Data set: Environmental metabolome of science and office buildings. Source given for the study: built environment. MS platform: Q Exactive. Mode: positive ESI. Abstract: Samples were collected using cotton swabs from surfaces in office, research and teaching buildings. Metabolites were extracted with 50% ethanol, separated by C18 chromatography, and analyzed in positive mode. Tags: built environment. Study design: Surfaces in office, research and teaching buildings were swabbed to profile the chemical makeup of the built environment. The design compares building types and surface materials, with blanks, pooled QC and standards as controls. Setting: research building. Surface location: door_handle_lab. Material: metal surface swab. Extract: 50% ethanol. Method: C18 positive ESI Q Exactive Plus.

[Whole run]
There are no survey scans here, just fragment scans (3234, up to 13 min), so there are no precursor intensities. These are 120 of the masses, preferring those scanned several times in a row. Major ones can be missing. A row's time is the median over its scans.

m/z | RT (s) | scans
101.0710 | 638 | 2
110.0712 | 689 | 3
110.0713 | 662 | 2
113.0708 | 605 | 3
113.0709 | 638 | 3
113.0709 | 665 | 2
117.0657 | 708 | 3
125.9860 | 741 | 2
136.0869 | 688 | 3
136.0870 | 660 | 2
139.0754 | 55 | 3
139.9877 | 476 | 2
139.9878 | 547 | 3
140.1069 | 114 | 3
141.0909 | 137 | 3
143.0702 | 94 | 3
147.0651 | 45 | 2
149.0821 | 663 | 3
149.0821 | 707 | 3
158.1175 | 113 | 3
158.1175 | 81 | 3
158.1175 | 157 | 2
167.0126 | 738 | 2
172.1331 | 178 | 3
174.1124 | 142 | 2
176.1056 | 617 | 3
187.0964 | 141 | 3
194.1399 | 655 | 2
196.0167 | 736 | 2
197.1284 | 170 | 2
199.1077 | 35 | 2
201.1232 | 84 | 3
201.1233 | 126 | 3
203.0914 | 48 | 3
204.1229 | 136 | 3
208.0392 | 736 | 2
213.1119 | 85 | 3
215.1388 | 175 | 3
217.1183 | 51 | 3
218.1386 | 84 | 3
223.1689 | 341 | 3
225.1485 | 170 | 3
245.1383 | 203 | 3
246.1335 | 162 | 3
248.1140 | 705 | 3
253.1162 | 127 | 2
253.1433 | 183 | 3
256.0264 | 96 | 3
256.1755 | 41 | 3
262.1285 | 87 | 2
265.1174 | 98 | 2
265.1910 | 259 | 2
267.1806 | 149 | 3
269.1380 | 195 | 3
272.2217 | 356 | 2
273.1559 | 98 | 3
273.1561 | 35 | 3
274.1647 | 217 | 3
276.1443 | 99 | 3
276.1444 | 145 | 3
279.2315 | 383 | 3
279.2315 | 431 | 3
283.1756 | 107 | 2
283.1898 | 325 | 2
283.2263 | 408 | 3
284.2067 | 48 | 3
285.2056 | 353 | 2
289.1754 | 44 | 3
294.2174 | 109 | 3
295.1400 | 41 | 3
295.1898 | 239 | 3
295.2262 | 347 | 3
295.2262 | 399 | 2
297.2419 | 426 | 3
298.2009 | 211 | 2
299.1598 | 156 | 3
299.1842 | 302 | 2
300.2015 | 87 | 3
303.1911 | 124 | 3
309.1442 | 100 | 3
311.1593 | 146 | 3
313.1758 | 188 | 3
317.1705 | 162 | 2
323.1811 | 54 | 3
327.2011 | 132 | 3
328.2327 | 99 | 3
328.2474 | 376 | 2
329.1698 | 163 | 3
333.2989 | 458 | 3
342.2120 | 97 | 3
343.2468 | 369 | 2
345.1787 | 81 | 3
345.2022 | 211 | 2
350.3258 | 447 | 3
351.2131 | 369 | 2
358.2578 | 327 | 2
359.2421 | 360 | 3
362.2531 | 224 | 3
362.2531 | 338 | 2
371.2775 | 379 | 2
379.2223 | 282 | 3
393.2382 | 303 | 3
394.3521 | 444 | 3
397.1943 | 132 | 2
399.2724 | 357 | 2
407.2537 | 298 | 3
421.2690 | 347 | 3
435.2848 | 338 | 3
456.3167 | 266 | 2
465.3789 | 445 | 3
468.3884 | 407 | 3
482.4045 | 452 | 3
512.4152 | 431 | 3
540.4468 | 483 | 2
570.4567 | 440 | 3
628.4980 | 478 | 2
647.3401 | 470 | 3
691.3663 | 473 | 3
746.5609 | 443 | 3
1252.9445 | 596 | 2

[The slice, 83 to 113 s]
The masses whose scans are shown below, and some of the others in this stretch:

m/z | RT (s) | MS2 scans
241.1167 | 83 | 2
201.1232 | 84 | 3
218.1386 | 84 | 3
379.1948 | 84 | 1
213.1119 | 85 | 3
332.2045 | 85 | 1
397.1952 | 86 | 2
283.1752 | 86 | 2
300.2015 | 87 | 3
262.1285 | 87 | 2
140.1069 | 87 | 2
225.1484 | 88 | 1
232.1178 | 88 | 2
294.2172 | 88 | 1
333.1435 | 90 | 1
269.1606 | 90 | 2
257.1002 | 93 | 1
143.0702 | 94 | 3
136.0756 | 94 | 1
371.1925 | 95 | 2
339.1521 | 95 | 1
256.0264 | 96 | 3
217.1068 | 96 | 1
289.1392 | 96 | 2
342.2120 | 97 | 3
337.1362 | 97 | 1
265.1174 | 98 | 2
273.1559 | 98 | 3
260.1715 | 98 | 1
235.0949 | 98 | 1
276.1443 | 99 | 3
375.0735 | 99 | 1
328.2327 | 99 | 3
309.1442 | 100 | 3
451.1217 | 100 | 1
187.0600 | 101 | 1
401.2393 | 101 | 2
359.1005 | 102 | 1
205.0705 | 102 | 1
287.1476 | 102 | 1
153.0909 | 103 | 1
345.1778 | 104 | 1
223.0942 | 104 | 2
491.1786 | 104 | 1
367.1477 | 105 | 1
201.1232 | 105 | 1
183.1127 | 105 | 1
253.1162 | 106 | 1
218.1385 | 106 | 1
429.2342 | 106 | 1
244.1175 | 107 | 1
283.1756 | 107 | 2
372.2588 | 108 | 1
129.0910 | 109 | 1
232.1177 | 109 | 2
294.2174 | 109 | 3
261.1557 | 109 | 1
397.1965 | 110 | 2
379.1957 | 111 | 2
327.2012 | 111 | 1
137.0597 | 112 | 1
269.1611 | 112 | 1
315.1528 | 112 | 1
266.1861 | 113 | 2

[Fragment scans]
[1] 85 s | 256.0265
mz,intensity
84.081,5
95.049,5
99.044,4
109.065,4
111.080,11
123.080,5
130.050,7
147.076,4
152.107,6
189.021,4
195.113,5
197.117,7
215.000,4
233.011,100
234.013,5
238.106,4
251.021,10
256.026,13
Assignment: Likely iron adduct ion: FeC9H14NO4+. Estimated probability 0.76.

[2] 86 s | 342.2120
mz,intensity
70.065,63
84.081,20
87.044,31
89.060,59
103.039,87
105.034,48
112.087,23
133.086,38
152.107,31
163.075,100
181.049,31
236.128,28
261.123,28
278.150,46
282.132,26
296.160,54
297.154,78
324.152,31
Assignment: Composition C14H32NO8+; not identified further. A better scan would help confirm this. Estimated probability 0.94.
Assigned peaks:
  87.044 C4H7O2+
  89.060 C4H9O2+
  103.039 C4H7O3+
  105.034 C7H5O+
  133.086 C6H13O3+
  152.107 C9H14NO+
  163.075 C10H11O2+
  181.049 C9H9O4+
  297.154 C12H25O8+ (loss of C2H7N)

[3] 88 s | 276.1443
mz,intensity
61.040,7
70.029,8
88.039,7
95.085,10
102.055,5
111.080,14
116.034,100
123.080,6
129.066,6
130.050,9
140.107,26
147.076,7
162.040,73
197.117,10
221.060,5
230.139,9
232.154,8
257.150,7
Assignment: C12H22NO6+; most likely C12H21NO6 as [M+H]+. No structure assigned. A better scan would help confirm this. Estimated probability 0.85.
Assigned peaks:
  70.029 C3H4NO+
  88.039 C3H6NO2+
  95.085 C7H11+
  102.055 C4H8NO2+
  111.080 C7H11O+
  116.034 C4H6NO3+
  123.080 C8H11O+
  130.050 C5H8NO3+
  140.107 C8H14NO+
  162.040 C5H8NO5+
  197.117 C11H17O3+ (loss of CH5NO3)
  230.139 C11H20NO4+ (loss of CH2O2)
  232.154 C11H22NO4+ (loss of CO2)

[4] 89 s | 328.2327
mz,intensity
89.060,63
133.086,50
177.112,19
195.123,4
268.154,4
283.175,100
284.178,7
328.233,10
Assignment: [M+NH4]+ of C14H30O7; best candidate, uncertain: CCOCCOCCOCCOCCOCCOCCO. Estimated probability 0.62. Likely class: Organooxygen compounds.
Assigned peaks:
  89.060 C4H9O2+
  133.086 C6H13O3+
  177.112 C8H17O4+
  195.123 C8H19O5+
  283.175 C12H27O7+ (loss of C2H7N)
  328.233 precursor
Chance of each structure for C14H30O7 [M+NH4]+:
  CCOCCOCCOCCOCCOCCOCCO, p=62%
  other, p=38%

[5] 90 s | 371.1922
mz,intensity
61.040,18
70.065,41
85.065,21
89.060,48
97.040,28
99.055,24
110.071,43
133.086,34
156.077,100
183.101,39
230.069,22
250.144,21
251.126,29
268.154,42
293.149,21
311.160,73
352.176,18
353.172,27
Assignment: Small ions: 156.077 C6H10N3O2+, 133.086 C6H13O3+, 110.071 C5H8N3+, 99.055 C4H7N2O+, 97.040 C4H5N2O+, 89.060 C4H9O2+, 85.065 C5H9O+, 70.065 C4H8N+. Possible markers: 133.086 (polyethylene glycol unit), 110.071 (histidine immonium), 89.060 (polyethylene glycol unit). Ranked ion formulas (unconfirmed): C16H27N4O6+ 0.27.

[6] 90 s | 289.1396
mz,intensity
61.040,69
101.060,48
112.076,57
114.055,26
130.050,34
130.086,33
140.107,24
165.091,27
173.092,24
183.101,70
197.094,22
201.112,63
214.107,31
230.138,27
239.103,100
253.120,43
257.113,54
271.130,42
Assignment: C12H21N2O6+; most likely C12H20N2O6 as [M+H]+. No structure assigned. Estimated probability 0.77.
Assigned peaks:
  101.060 C5H9O2+
  112.076 C6H10NO+
  114.055 C5H8NO2+
  130.050 C5H8NO3+
  130.086 C6H12NO2+
  140.107 C8H14NO+
  165.091 C10H13O2+
  173.092 C7H13N2O3+
  183.101 C10H15O3+
  201.112 C10H17O4+ (loss of C2H4N2O2)
  214.107 C10H16NO4+ (loss of C2H5NO2)
  230.138 C11H20NO4+ (loss of CHNO2)
  239.103 C11H15N2O4+
  257.113 C11H17N2O5+ (loss of CH4O)

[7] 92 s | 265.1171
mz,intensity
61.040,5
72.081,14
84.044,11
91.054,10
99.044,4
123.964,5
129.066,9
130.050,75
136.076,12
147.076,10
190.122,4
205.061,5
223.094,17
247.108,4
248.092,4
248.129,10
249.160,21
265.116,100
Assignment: Precursor loses C5H7NO3 to 136.076. Ranked ion formulas (unconfirmed): C13H17N2O4+ 0.70. Top candidate: [M+H]+ of C13H16N2O4. Under C13H17N2O4+: fragment formulas: 248.092 C13H14NO4+, 247.108 C13H15N2O3+, 205.061 C10H9N2O3+, 190.122 C12H16NO+, 147.076 C5H11N2O3+, 136.076 C8H10NO+, 130.050 C5H8NO3+, 129.066 C5H9N2O2+, 99.044 C5H7O2+, 91.054 C7H7+, 84.044 C4H6NO+, 72.081 C4H10N+. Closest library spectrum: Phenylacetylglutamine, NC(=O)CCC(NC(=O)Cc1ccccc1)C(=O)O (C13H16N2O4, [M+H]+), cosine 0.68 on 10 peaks; too weak to name it. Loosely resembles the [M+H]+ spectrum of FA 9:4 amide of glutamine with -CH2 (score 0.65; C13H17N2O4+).

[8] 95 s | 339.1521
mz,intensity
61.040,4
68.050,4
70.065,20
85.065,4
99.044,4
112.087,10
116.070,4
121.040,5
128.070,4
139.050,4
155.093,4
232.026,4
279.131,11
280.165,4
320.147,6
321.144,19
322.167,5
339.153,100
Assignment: Precursor loses C2H4O2 to 279.131. Small ions: 155.093 C6H11N4O+, 139.050 C6H7N2O2+, 128.070 C6H10NO2+, 116.070 C5H10NO2+, 112.087 C5H10N3+, 99.044 C5H7O2+, 85.065 C5H9O+, 70.065 C4H8N+, 68.050 C4H6N+. Possible markers: 70.065 (proline immonium).

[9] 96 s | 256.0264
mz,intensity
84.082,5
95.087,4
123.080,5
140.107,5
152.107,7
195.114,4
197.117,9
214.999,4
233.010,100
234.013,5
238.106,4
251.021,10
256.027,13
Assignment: Likely iron adduct ion: FeC9H14NO4+. Estimated probability 0.76.

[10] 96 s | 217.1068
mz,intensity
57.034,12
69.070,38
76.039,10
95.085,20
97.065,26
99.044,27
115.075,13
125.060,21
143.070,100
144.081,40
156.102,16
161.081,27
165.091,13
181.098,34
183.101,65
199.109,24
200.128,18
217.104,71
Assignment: Small ions: 161.081 C7H13O4+, 156.102 C8H14NO2+, 144.081 C10H10N+, 143.070 C7H11O3+, 125.060 C7H9O2+, 115.075 C6H11O2+, 99.044 C5H7O2+, 97.065 C6H9O+, 95.085 C7H11+, 69.070 C5H9+, 57.034 C3H5O+.

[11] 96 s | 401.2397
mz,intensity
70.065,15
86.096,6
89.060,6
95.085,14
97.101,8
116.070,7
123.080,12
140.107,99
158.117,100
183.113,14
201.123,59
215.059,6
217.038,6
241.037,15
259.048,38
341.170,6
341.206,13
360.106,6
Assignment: Best ion formula, uncertain: C18H33N4O6+. Estimated probability 0.78.
Assigned peaks:
  70.065 C4H8N+
  86.096 C5H12N+
  89.060 C4H9O2+
  95.085 C7H11+
  97.101 C7H13+
  116.070 C5H10NO2+
  123.080 C8H11O+
  140.107 C8H14NO+
  158.117 C8H16NO2+
  183.113 C9H15N2O2+
  201.123 C9H17N2O3+
  341.170 C16H25N2O6+ (loss of C2H8N2)
  341.206 C17H29N2O5+ (loss of CH4N2O)

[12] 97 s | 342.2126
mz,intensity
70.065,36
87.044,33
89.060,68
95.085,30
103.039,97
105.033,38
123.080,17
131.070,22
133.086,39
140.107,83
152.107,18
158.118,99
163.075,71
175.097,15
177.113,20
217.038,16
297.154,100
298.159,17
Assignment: Best ion formula, uncertain: C14H32NO8+. A better scan would help confirm this. Estimated probability 0.79.
Assigned peaks:
  87.044 C4H7O2+
  89.060 C4H9O2+
  95.085 C7H11+
  103.039 C4H7O3+
  105.033 C7H5O+
  123.080 C8H11O+
  131.070 C6H11O3+
  133.086 C6H13O3+
  152.107 C9H14NO+
  158.118 C8H16NO2+
  163.075 C10H11O2+
  175.097 C8H15O4+
  177.113 C8H17O4+
  297.154 C12H25O8+ (loss of C2H7N)

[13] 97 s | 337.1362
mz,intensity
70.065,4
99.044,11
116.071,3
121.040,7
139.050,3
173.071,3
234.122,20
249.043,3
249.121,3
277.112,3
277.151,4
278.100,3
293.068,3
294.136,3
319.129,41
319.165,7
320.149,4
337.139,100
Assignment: Small ions: 139.050 C6H7N2O2+, 116.071 C5H10NO2+, 99.044 C5H7O2+, 70.065 C4H8N+.

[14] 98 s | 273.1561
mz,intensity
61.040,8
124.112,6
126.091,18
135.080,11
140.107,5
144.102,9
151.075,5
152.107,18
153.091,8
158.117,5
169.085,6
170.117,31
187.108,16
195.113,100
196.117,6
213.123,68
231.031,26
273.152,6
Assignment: Small ions: 170.117 C9H16NO2+, 158.117 C8H16NO2+, 152.107 C9H14NO+, 144.102 C7H14NO2+, 140.107 C8H14NO+, 135.080 C9H11O+, 126.091 C7H12NO+, 124.112 C8H14N+.

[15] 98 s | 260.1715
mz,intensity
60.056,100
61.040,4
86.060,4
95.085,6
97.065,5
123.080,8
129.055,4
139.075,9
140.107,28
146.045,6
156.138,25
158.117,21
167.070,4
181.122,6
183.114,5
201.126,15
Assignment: Small ions: 156.138 C9H18NO+, 140.107 C8H14NO+, 123.080 C8H11O+, 95.085 C7H11+.

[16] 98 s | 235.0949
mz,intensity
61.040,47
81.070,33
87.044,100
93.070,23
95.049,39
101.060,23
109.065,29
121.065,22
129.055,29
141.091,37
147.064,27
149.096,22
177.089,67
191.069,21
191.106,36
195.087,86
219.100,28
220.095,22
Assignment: Precursor loses CO2 to 191.106, C3H2O3 to 149.096. Small ions: 149.096 C10H13O+, 141.091 C8H13O2+, 129.055 C6H9O3+, 121.065 C8H9O+, 109.065 C7H9O+, 101.060 C5H9O2+, 95.049 C6H7O+, 93.070 C7H9+, 87.044 C4H7O2+, 81.070 C6H9+.

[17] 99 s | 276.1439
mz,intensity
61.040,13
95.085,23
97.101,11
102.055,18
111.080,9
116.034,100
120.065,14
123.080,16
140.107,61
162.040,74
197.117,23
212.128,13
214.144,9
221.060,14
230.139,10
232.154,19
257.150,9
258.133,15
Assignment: C12H22NO6+; most likely C12H21NO6 as [M+H]+. No structure assigned. Estimated probability 0.96.
Assigned peaks:
  95.085 C7H11+
  97.101 C7H13+
  102.055 C4H8NO2+
  111.080 C7H11O+
  116.034 C4H6NO3+
  120.065 C4H10NO3+
  123.080 C8H11O+
  140.107 C8H14NO+
  162.040 C5H8NO5+
  197.117 C11H17O3+ (loss of CH5NO3)
  212.128 C11H18NO3+ (loss of CH2O2 + H2O)
  214.144 C11H20NO3+ (loss of CH2O3)
  230.139 C11H20NO4+ (loss of CH2O2)
  232.154 C11H22NO4+ (loss of CO2)
  258.133 C12H20NO5+ (loss of H2O)

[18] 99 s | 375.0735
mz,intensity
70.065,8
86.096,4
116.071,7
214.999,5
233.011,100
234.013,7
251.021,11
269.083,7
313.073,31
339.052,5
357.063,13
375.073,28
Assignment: Precursor loses H2O to 357.063. Small ions: 116.071 C5H10NO2+, 70.065 C4H8N+.

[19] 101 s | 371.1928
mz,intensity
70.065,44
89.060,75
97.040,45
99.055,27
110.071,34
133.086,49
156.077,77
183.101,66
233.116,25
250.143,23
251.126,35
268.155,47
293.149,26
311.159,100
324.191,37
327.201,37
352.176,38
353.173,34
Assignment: Small ions: 156.077 C6H10N3O2+, 133.086 C6H13O3+, 110.071 C5H8N3+, 99.055 C4H7N2O+, 97.040 C4H5N2O+, 89.060 C4H9O2+, 70.065 C4H8N+. Possible markers: 133.086 (polyethylene glycol unit), 110.071 (histidine immonium), 89.060 (polyethylene glycol unit).

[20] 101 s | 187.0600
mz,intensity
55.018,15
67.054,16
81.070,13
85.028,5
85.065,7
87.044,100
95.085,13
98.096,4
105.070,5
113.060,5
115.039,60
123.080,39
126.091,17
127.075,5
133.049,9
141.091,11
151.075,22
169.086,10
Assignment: Best ion formula, uncertain: C8H11O5+. Estimated probability 0.86.
Assigned peaks:
  55.018 C3H3O+
  67.054 C5H7+
  81.070 C6H9+
  85.028 C4H5O2+
  85.065 C5H9O+
  87.044 C4H7O2+
  113.060 C6H9O2+ (loss of C2H2O3)
  115.039 C5H7O3+ (loss of C3H4O2)
  133.049 C5H9O4+ (loss of C3H2O)
Chance of each structure for C8H10O5 [M+H]+:
  5-oxo-5-prop-2-enoyloxypentanoic acid, C=CC(=O)OC(=O)CCCC(=O)O, p=8%
  1-O-methyl 4-O-prop-2-enoyl butanedioate, C=CC(=O)OC(=O)CCC(=O)OC, p=4%
  other, p=88%

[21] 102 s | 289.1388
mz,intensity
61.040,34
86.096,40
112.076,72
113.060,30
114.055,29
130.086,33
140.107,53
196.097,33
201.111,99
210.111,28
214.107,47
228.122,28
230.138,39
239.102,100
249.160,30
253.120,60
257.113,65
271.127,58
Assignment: C12H21N2O6+; most likely C12H20N2O6 as [M+H]+. No structure assigned. Estimated probability 0.76.
Assigned peaks:
  86.096 C5H12N+
  112.076 C6H10NO+
  113.060 C6H9O2+
  114.055 C5H8NO2+
  130.086 C6H12NO2+
  140.107 C8H14NO+
  196.097 C10H14NO3+ (loss of C2H7NO3)
  201.111 C10H17O4+ (loss of C2H4N2O2)
  214.107 C10H16NO4+ (loss of C2H5NO2)
  228.122 C11H18NO4+ (loss of CH3NO2)
  230.138 C11H20NO4+ (loss of CHNO2)
  239.102 C11H15N2O4+
  257.113 C11H17N2O5+ (loss of CH4O)

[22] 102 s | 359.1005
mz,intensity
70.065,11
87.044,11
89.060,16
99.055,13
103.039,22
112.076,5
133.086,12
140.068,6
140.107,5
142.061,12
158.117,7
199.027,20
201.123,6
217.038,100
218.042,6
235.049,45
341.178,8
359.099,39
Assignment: Small ions: 158.117 C8H16NO2+, 142.061 C5H8N3O2+, 140.107 C8H14NO+, 133.086 C6H13O3+, 112.076 C6H10NO+, 103.039 C4H7O3+, 99.055 C4H7N2O+, 89.060 C4H9O2+, 87.044 C4H7O2+, 70.065 C4H8N+. Possible markers: 89.060 (polyethylene glycol unit).

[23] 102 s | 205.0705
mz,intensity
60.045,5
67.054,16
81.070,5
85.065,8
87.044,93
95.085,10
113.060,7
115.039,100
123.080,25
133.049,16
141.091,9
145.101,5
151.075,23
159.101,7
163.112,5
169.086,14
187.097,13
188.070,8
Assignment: Composition C8H13O6+; not identified further. Estimated probability 0.99.
Assigned peaks:
  67.054 C5H7+
  81.070 C6H9+
  85.065 C5H9O+
  87.044 C4H7O2+
  113.060 C6H9O2+ (loss of C2H4O4)
  115.039 C5H7O3+ (loss of C3H6O3)
  133.049 C5H9O4+ (loss of C3H4O2)

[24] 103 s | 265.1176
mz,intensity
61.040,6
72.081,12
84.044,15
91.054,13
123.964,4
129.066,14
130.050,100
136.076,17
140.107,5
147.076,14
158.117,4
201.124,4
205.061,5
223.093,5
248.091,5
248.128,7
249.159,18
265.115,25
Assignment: Level 3: C13H16N2O4 | [M+H]+ | Phenylacetylglutamine or isomer | NC(=O)CCC(NC(=O)Cc1ccccc1)C(=O)O. Belongs to Organic acids and derivatives > Carboxylic acids and derivatives.
Assigned peaks:
  84.044 C4H6NO+
  91.054 C7H7+
  129.066 C5H9N2O2+
  130.050 C5H8NO3+
  136.076 C8H10NO+
  147.076 C5H11N2O3+
  248.091 C13H14NO4+ (loss of NH3)

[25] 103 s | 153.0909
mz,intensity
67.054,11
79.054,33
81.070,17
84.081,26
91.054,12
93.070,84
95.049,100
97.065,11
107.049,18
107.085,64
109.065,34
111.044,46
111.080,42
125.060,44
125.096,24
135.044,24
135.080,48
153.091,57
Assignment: Precursor loses H2O to 135.080, C3H6 to 111.044, CH2O2 to 107.085, C2H4O2 to 93.070. Small ions: 135.080 C9H11O+, 125.096 C8H13O+, 125.060 C7H9O2+, 111.080 C7H11O+, 111.044 C6H7O2+, 109.065 C7H9O+, 107.085 C8H11+, 107.049 C7H7O+, 97.065 C6H9O+, 95.049 C6H7O+, 93.070 C7H9+, 91.054 C7H7+, 84.081 C5H10N+, 81.070 C6H9+, 79.054 C6H7+, 67.054 C5H7+. Possible markers: 84.081 (lysine or pipecolate immonium).

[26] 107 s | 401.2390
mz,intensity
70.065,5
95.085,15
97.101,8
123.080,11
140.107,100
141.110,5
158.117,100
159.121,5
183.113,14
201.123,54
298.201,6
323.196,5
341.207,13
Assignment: Best ion formula, uncertain: C18H33N4O6+. Estimated probability 0.78.
Assigned peaks:
  70.065 C4H8N+
  95.085 C7H11+
  97.101 C7H13+
  123.080 C8H11O+
  140.107 C8H14NO+
  158.117 C8H16NO2+
  183.113 C9H15N2O2+
  201.123 C9H17N2O3+
  298.201 C16H28NO4+
  323.196 C17H27N2O4+ (loss of CH6N2O2)
  341.207 C17H29N2O5+ (loss of CH4N2O)

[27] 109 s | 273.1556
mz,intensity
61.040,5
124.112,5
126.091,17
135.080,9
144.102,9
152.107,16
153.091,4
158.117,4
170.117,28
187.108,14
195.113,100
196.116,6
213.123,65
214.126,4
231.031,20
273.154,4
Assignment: Small ions: 170.117 C9H16NO2+, 152.107 C9H14NO+, 144.102 C7H14NO2+, 135.080 C9H11O+, 126.091 C7H12NO+, 124.112 C8H14N+. Ranked ion formulas (unconfirmed): C11H21N4O4+ 0.36.

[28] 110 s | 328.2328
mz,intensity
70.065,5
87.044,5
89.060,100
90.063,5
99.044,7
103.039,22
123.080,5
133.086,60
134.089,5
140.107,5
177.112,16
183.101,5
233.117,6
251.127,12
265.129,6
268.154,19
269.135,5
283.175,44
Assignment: C14H34NO7+; most likely C14H30O7 as [M+NH4]+. No structure assigned. Estimated probability 0.85. Likely class: Organooxygen compounds.
Assigned peaks:
  87.044 C4H7O2+
  89.060 C4H9O2+
  99.044 C5H7O2+
  103.039 C4H7O3+
  123.080 C8H11O+
  133.086 C6H13O3+
  177.112 C8H17O4+
  283.175 C12H27O7+ (loss of C2H7N)
Chance of each structure for C14H30O7 [M+NH4]+:
  CCOCCOCCOCCOCCOCCOCCO, p=20%
  CCC(O)COCCOCCOCCOCCOCCO, p=4%
  other, p=76%

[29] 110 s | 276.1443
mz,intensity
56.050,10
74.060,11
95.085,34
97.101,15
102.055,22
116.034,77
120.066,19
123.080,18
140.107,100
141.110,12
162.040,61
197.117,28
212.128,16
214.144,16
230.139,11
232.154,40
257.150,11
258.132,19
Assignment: C12H22NO6+; most likely C12H21NO6 as [M+H]+. No structure assigned. Estimated probability 0.97.
Assigned peaks:
  56.050 C3H6N+
  74.060 C3H8NO+
  95.085 C7H11+
  97.101 C7H13+
  102.055 C4H8NO2+
  116.034 C4H6NO3+
  120.066 C4H10NO3+
  123.080 C8H11O+
  140.107 C8H14NO+
  162.040 C5H8NO5+
  197.117 C11H17O3+ (loss of CH5NO3)
  212.128 C11H18NO3+ (loss of CH2O2 + H2O)
  214.144 C11H20NO3+ (loss of CH2O3)
  230.139 C11H20NO4+ (loss of CH2O2)
  232.154 C11H22NO4+ (loss of CO2)

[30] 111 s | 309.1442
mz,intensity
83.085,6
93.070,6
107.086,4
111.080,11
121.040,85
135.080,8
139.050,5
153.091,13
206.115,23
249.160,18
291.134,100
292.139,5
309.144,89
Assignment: C15H21N2O5+; most likely C15H20N2O5 as [M+H]+. No structure assigned. Estimated probability 0.82.
Assigned peaks:
  83.085 C6H11+
  93.070 C7H9+
  107.086 C8H11+
  111.080 C7H11O+
  121.040 C6H5N2O+
  135.080 C9H11O+
  139.050 C6H7N2O2+
  153.091 C9H13O2+
  291.134 C15H19N2O4+ (loss of H2O)
  309.144 precursor

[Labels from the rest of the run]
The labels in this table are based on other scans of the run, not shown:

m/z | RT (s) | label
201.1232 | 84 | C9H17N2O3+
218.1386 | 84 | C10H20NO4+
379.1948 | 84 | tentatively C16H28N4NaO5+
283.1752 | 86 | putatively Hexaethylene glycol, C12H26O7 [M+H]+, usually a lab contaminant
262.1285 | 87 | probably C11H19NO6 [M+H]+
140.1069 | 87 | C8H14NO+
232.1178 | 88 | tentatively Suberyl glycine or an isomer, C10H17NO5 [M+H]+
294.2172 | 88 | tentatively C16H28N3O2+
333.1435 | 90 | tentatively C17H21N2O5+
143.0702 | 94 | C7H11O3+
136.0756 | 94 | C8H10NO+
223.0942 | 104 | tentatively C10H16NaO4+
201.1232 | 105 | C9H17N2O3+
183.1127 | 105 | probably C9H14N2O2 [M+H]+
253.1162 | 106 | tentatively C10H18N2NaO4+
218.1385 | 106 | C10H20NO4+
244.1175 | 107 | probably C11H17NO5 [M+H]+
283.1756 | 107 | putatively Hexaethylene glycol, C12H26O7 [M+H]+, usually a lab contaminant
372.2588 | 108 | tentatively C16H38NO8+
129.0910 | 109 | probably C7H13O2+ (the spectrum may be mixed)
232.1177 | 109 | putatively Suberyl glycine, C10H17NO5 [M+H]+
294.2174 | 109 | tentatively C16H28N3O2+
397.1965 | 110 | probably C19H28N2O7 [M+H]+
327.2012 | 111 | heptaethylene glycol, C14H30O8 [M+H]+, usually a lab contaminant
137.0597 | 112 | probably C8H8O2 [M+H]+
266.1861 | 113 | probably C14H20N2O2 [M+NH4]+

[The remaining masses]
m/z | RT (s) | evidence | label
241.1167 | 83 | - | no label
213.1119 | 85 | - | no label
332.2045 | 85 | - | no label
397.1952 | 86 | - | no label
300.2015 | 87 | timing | probably [M+NH4]+ of the molecule that gives 283.1752 (putatively Hexaethylene glycol), usually a lab contaminant
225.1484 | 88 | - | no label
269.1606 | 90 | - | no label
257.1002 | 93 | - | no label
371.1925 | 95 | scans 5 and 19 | no label
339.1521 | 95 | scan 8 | no label
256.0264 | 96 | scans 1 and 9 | probably an iron adduct ion
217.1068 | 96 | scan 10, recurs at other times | no label (perhaps background, or a peak's tail)
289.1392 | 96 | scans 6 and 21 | probably C12H20N2O6 [M+H]+
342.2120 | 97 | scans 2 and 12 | probably C14H32NO8+
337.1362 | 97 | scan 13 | no label
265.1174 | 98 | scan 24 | tentatively Phenylacetylglutamine or an isomer, C13H16N2O4 [M+H]+
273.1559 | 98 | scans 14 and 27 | no label
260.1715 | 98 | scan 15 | no label
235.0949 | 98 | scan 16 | no label
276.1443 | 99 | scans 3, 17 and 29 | probably C12H21NO6 [M+H]+
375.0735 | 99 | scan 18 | no label
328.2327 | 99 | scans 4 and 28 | tentatively CCOCCOCCOCCOCCOCCOCCO, C14H30O7 [M+NH4]+, usually a lab contaminant
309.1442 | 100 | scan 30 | probably C15H20N2O5 [M+H]+
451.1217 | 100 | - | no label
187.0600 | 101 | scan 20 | tentatively C8H11O5+
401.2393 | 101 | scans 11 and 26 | tentatively C18H33N4O6+
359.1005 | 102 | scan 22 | no label
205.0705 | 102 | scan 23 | C8H13O6+
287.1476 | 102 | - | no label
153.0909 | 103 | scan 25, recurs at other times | no label (perhaps background, or a peak's tail)
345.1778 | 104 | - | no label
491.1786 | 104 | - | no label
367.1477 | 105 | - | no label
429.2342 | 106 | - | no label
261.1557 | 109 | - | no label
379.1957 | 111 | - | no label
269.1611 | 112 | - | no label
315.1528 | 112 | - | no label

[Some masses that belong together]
- At 86 s, 2 masses probably come from one molecule, putatively Hexaethylene glycol (C12H26O7), usually a lab contaminant: 283.1752 [M+H]+ and 300.2015 [M+NH4]+.